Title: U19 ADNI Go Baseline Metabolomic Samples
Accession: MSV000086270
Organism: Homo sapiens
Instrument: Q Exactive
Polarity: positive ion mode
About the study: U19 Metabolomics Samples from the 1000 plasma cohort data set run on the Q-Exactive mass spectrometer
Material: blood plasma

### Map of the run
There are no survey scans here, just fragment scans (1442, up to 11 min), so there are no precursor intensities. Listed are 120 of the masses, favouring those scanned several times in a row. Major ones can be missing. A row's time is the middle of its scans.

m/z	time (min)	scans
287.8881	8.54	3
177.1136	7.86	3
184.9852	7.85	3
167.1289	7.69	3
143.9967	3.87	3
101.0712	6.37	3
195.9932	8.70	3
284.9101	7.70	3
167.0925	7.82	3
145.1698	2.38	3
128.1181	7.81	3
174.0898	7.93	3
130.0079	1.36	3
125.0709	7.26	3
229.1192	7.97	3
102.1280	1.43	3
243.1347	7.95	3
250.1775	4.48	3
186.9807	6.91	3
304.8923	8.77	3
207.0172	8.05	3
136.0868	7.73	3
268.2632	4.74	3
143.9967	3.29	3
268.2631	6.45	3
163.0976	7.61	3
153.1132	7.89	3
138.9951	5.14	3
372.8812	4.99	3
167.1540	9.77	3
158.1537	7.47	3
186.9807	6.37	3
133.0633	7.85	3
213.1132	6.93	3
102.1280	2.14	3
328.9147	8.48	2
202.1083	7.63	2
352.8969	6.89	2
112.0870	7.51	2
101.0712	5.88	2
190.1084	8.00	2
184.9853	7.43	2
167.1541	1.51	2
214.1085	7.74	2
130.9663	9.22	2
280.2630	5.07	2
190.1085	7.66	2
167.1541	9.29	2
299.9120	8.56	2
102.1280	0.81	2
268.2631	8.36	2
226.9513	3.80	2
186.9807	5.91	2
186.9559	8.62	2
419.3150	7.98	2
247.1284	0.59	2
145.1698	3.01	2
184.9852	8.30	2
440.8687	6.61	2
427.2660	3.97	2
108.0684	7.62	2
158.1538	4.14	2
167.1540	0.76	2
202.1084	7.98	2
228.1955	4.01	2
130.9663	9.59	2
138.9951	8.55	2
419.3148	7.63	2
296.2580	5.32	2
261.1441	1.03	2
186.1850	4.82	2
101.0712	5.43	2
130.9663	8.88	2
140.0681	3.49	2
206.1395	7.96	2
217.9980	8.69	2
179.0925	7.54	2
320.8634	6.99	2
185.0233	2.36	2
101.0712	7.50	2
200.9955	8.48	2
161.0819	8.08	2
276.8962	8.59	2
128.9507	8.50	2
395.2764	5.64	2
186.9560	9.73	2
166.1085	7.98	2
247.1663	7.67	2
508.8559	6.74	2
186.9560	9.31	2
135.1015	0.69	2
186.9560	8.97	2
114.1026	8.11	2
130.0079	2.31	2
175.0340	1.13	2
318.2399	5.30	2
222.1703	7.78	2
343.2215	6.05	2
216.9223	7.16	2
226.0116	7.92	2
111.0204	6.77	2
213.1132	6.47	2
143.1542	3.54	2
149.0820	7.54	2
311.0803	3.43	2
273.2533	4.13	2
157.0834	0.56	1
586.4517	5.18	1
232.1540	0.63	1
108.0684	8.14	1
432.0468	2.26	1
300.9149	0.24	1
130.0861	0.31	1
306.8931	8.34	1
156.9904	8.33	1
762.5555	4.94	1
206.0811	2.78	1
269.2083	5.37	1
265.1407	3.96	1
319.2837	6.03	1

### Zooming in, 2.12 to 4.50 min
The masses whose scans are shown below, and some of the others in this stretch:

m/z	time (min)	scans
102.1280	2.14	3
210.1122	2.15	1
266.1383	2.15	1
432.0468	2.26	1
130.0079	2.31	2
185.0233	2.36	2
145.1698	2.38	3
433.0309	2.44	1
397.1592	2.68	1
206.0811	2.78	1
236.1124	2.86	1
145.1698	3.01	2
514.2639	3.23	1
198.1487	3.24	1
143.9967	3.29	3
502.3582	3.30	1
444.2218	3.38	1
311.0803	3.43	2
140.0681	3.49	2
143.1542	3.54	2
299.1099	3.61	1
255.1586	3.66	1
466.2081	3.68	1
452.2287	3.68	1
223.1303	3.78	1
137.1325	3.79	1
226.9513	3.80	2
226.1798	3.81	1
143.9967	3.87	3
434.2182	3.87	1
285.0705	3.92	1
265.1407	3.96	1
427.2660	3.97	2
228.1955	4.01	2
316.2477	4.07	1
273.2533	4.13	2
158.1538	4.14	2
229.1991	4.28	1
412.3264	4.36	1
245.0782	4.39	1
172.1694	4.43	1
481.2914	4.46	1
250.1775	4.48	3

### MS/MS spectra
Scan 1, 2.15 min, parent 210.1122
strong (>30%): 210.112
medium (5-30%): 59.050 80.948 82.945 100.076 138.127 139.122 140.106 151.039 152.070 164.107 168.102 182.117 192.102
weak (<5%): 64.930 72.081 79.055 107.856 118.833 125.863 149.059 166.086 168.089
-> Composition C11H16NO3+; not identified further. (p = 0.98).
Fragment ions:
- 210.112 C11H16NO3+ precursor
- 192.102 C11H14NO2+
- 182.117 C10H16NO2+
- 168.102 C9H14NO2+
- 166.086 C9H12NO2+
- 164.107 C10H14NO+
- 152.070 C8H10NO2+
- 151.039 C8H7O3+
- 149.059 C9H9O2+
- 140.106 C8H14NO+
- 138.127 C9H16N+
- 100.076 C5H10NO+
- 72.081 C4H10N+
- 59.050 C3H7O+

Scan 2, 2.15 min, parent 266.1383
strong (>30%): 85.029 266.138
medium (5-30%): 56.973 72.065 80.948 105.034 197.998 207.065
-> Composition C14H20NO4+; not identified further. (p = 1.00).
Fragment ions:
- 266.138 C14H20NO4+ precursor
- 207.065 C11H11O4+
- 105.034 C7H5O+
- 85.029 C4H5O2+

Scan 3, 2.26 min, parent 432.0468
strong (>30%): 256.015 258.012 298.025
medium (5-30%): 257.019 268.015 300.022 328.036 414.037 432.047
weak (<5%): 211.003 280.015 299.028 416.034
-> [M+H]+ of C15H15Cl2N5O6; best candidate, uncertain: Nc1nnc(-c2cccc(Cl)c2Cl)c(NC2OC(C(=O)O)C(O)C(O)C2O)n1. (p = 0.67). Likely class: Benzene and substituted derivatives.
Fragment ions:
- 432.047 C15H16Cl2N5O6+ precursor
- 414.037 C15H14Cl2N5O5+
- 328.036 C12H12Cl2N5O2+
- 298.025 C11H10Cl2N5O+
- 280.015 C11H8Cl2N5+
- 268.015 C10H8Cl2N5+
- 256.015 C9H8Cl2N5+
Candidates for C15H15Cl2N5O6 [M+H]+, with the chance of each:
- Nc1nnc(-c2cccc(Cl)c2Cl)c(NC2OC(C(=O)O)C(O)C(O)C2O)n1: 67%
- Nc1nc(NC2OC(C(=O)O)C(O)C(O)C2O)nnc1-c1cccc(Cl)c1Cl: 6%
- other: 27%

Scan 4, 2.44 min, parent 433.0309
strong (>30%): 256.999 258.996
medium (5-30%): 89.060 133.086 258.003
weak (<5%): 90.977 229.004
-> Neutral losses: C6H8O6 to 256.999. Small ions: 133.086 C6H13O3+, 89.060 C4H9O2+.

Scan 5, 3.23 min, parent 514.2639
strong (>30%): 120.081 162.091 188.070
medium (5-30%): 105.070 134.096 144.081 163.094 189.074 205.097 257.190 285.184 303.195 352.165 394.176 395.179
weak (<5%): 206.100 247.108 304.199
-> Composition C25H40NO10+; not identified further. (p = 0.98).
Fragment ions:
- 303.195 C19H27O3+
- 285.184 C19H25O2+
- 257.190 C18H25O+
- 188.070 C11H10NO2+
- 162.091 C10H12NO+
- 105.070 C8H9+

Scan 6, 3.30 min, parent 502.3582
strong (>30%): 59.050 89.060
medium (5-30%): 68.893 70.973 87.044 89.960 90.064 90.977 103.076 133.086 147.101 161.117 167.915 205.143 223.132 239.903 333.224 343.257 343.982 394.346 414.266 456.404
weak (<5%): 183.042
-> Ion C23H52NO10+, likely [M+NH4]+ of C23H48O10; structure open. (p = 0.92). Likely class: Organooxygen compounds.
Fragment ions:
- 223.132 C13H19O3+
- 205.143 C10H21O4+
- 161.117 C8H17O3+
- 147.101 C7H15O3+
- 133.086 C6H13O3+
- 103.076 C5H11O2+
- 89.060 C4H9O2+
- 87.044 C4H7O2+
- 59.050 C3H7O+
Candidates for C23H48O10 [M+NH4]+, with the chance of each:
- CCCCOCCOCCOCCOCCOCCOCCOCCOCCOCCOC: 20%
- other: 80%

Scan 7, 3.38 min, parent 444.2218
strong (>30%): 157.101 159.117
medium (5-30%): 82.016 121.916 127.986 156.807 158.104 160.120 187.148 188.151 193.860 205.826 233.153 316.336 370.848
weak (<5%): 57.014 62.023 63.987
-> Ion C21H34NO9+, likely [M+NH4]+ of C21H30O9; structure open. (p = 0.84).
Fragment ions:
- 233.153 C15H21O2+
- 187.148 C14H19+
- 159.117 C12H15+
- 157.101 C12H13+

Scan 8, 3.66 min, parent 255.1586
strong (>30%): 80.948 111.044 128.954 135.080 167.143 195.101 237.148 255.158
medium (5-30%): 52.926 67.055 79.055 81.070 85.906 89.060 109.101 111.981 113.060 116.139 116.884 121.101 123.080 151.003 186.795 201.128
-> Best ion formula, uncertain: C14H23O4+. (p = 0.74).
Fragment ions:
- 255.158 C14H23O4+ precursor
- 237.148 C14H21O3+
- 201.128 C14H17O+
- 195.101 C11H15O3+
- 167.143 C11H19O+
- 135.080 C9H11O+
- 123.080 C8H11O+
- 121.101 C9H13+
- 113.060 C6H9O2+
- 111.044 C6H7O2+
- 109.101 C8H13+
- 81.070 C6H9+
- 79.055 C6H7+
- 67.055 C5H7+

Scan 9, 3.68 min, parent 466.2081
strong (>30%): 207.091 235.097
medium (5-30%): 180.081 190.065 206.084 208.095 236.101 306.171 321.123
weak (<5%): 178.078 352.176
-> Ion C24H28N5O5+, likely [M+H]+ of C24H27N5O5; structure open. (p = 0.97). Likely class: Carboxylic acids and derivatives.
Fragment ions:
- 352.176 C19H22N5O2+
- 321.123 C19H17N2O3+
- 306.171 C18H20N5+
- 235.097 C14H11N4+
- 207.091 C14H11N2+
- 206.084 C14H10N2+•
- 190.065 C14H8N+
- 180.081 C13H10N+
Candidates for C24H27N5O5 [M+H]+, with the chance of each:
- CC(C)C(C(=O)O)N(Cc1ccc(-c2ccccc2-c2nn[nH]n2)cc1)C(=O)CCCC(=O)O (in silico): 22%
- other: 78%

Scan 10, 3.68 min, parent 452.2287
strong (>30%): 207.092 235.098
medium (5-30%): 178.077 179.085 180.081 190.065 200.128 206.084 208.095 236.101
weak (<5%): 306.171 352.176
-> Neutral formula C24H29N5O4 ([M+H]+); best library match Valeryl-4-hydroxyvalsartan, SMILES CC(O)CCC(=O)N(Cc1ccc(-c2ccccc2-c2nn[nH]n2)cc1)C(C(=O)O)C(C)C. (Organic acids and derivatives / Carboxylic acids and derivatives).
Fragment ions:
- 352.176 C19H22N5O2+
- 306.171 C18H20N5+
- 235.098 C14H11N4+
- 207.092 C14H11N2+
- 200.128 C10H18NO3+
- 190.065 C14H8N+
- 180.081 C13H10N+
- 179.085 C14H11+

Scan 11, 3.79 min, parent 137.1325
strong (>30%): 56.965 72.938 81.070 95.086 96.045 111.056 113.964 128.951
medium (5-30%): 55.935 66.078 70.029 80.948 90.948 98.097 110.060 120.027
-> Composition C10H17+; not identified further. Some main peaks are unassigned, so the spectrum may be mixed.

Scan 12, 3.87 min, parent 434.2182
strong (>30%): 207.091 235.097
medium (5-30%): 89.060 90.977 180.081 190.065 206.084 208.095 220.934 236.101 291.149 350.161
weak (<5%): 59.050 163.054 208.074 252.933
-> Composition C24H28N5O3+; not identified further. (p = 0.95).
Fragment ions:
- 350.161 C19H20N5O2+
- 291.149 C19H19N2O+
- 235.097 C14H11N4+
- 207.091 C14H11N2+
- 190.065 C14H8N+
- 180.081 C13H10N+
- 163.054 C13H7+
- 59.050 C3H7O+

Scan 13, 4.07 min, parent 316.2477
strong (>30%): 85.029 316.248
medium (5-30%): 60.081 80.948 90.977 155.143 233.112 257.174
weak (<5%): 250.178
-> Composition C17H34NO4+; not identified further. (p = 1.00). Likely class: Fatty Acyls.
Fragment ions:
- 316.248 C17H34NO4+ precursor
- 257.174 C14H25O4+
- 155.143 C10H19O+
- 85.029 C4H5O2+
- 60.081 C3H10N+

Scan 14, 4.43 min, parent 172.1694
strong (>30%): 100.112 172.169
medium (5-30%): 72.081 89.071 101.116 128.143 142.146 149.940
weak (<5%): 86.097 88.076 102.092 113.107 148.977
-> Ion C10H22NO+, likely [M+H]+ of C10H21NO; structure open. (p = 0.91).
Fragment ions:
- 172.169 C10H22NO+ precursor
- 128.143 C8H18N+
- 102.092 C5H12NO+
- 100.112 C6H14N+
- 88.076 C4H10NO+
- 86.097 C5H12N+
- 72.081 C4H10N+

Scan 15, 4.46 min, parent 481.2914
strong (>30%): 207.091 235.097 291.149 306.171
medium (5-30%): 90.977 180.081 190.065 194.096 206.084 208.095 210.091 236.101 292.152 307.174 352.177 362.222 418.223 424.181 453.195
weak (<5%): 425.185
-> Ion C26H37N6O3+, likely [M+NH4]+ of C26H33N5O3; structure open. (p = 0.91). Likely class: Carboxylic acids and derivatives.
Fragment ions:
- 418.223 C24H28N5O2+
- 362.222 C23H28N3O+
- 352.177 C19H22N5O2+
- 306.171 C18H20N5+
- 291.149 C19H19N2O+
- 235.097 C14H11N4+
- 210.091 C14H12NO+
- 207.091 C14H11N2+
- 194.096 C14H12N+
- 190.065 C14H8N+
- 180.081 C13H10N+
Candidates for C26H33N5O3 [M+NH4]+, with the chance of each:
- CCCCC(=O)N(Cc1ccc(-c2ccccc2-c2nn[nH]n2)cc1)C(C(=O)OCC)C(C)C: 48%
- CCCCC(=O)N(Cc1ccc(-c2ccccc2-c2nn[nH]n2)cc1)C(CCC)C(=O)OCC: 3%
- other: 49%

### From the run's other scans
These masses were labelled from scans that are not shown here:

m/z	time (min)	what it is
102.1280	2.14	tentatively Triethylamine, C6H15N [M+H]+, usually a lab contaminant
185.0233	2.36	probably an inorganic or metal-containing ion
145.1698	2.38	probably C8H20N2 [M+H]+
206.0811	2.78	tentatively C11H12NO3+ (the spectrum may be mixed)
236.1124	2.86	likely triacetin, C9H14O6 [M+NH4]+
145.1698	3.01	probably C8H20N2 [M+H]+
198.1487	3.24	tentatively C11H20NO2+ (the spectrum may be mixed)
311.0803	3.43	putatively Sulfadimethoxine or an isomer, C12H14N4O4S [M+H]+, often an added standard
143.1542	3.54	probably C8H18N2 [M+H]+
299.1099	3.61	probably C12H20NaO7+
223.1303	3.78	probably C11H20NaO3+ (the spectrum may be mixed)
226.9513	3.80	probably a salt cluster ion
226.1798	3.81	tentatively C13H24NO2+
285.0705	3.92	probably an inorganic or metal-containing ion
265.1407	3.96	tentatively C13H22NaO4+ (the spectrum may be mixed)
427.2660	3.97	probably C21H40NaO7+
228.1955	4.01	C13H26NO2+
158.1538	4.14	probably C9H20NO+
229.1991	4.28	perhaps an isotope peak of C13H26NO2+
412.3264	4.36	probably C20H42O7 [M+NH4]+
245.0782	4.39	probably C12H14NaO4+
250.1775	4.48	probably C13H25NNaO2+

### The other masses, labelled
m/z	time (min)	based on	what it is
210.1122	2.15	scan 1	C11H16NO3+
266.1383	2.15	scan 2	C14H20NO4+
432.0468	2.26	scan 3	tentatively Nc1nnc(-c2cccc(Cl)c2Cl)c(NC2OC(C(=O)O)C(O)C(O)C2O)n1, C15H15Cl2N5O6 [M+H]+
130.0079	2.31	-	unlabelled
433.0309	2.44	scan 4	unlabelled
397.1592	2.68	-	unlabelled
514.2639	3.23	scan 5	C25H40NO10+
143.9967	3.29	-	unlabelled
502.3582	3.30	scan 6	probably C23H48O10 [M+NH4]+
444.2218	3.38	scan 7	probably C21H30O9 [M+NH4]+
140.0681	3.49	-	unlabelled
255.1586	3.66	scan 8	tentatively C14H23O4+
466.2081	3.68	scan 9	probably C24H27N5O5 [M+H]+
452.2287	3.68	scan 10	putatively Valeryl-4-hydroxyvalsartan, C24H29N5O4 [M+H]+
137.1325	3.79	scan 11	probably C10H17+ (the spectrum may be mixed)
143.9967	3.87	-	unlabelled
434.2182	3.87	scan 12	C24H28N5O3+
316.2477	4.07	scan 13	C17H34NO4+
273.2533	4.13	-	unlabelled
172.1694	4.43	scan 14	probably C10H21NO [M+H]+
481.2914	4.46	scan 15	probably C26H33N5O3 [M+NH4]+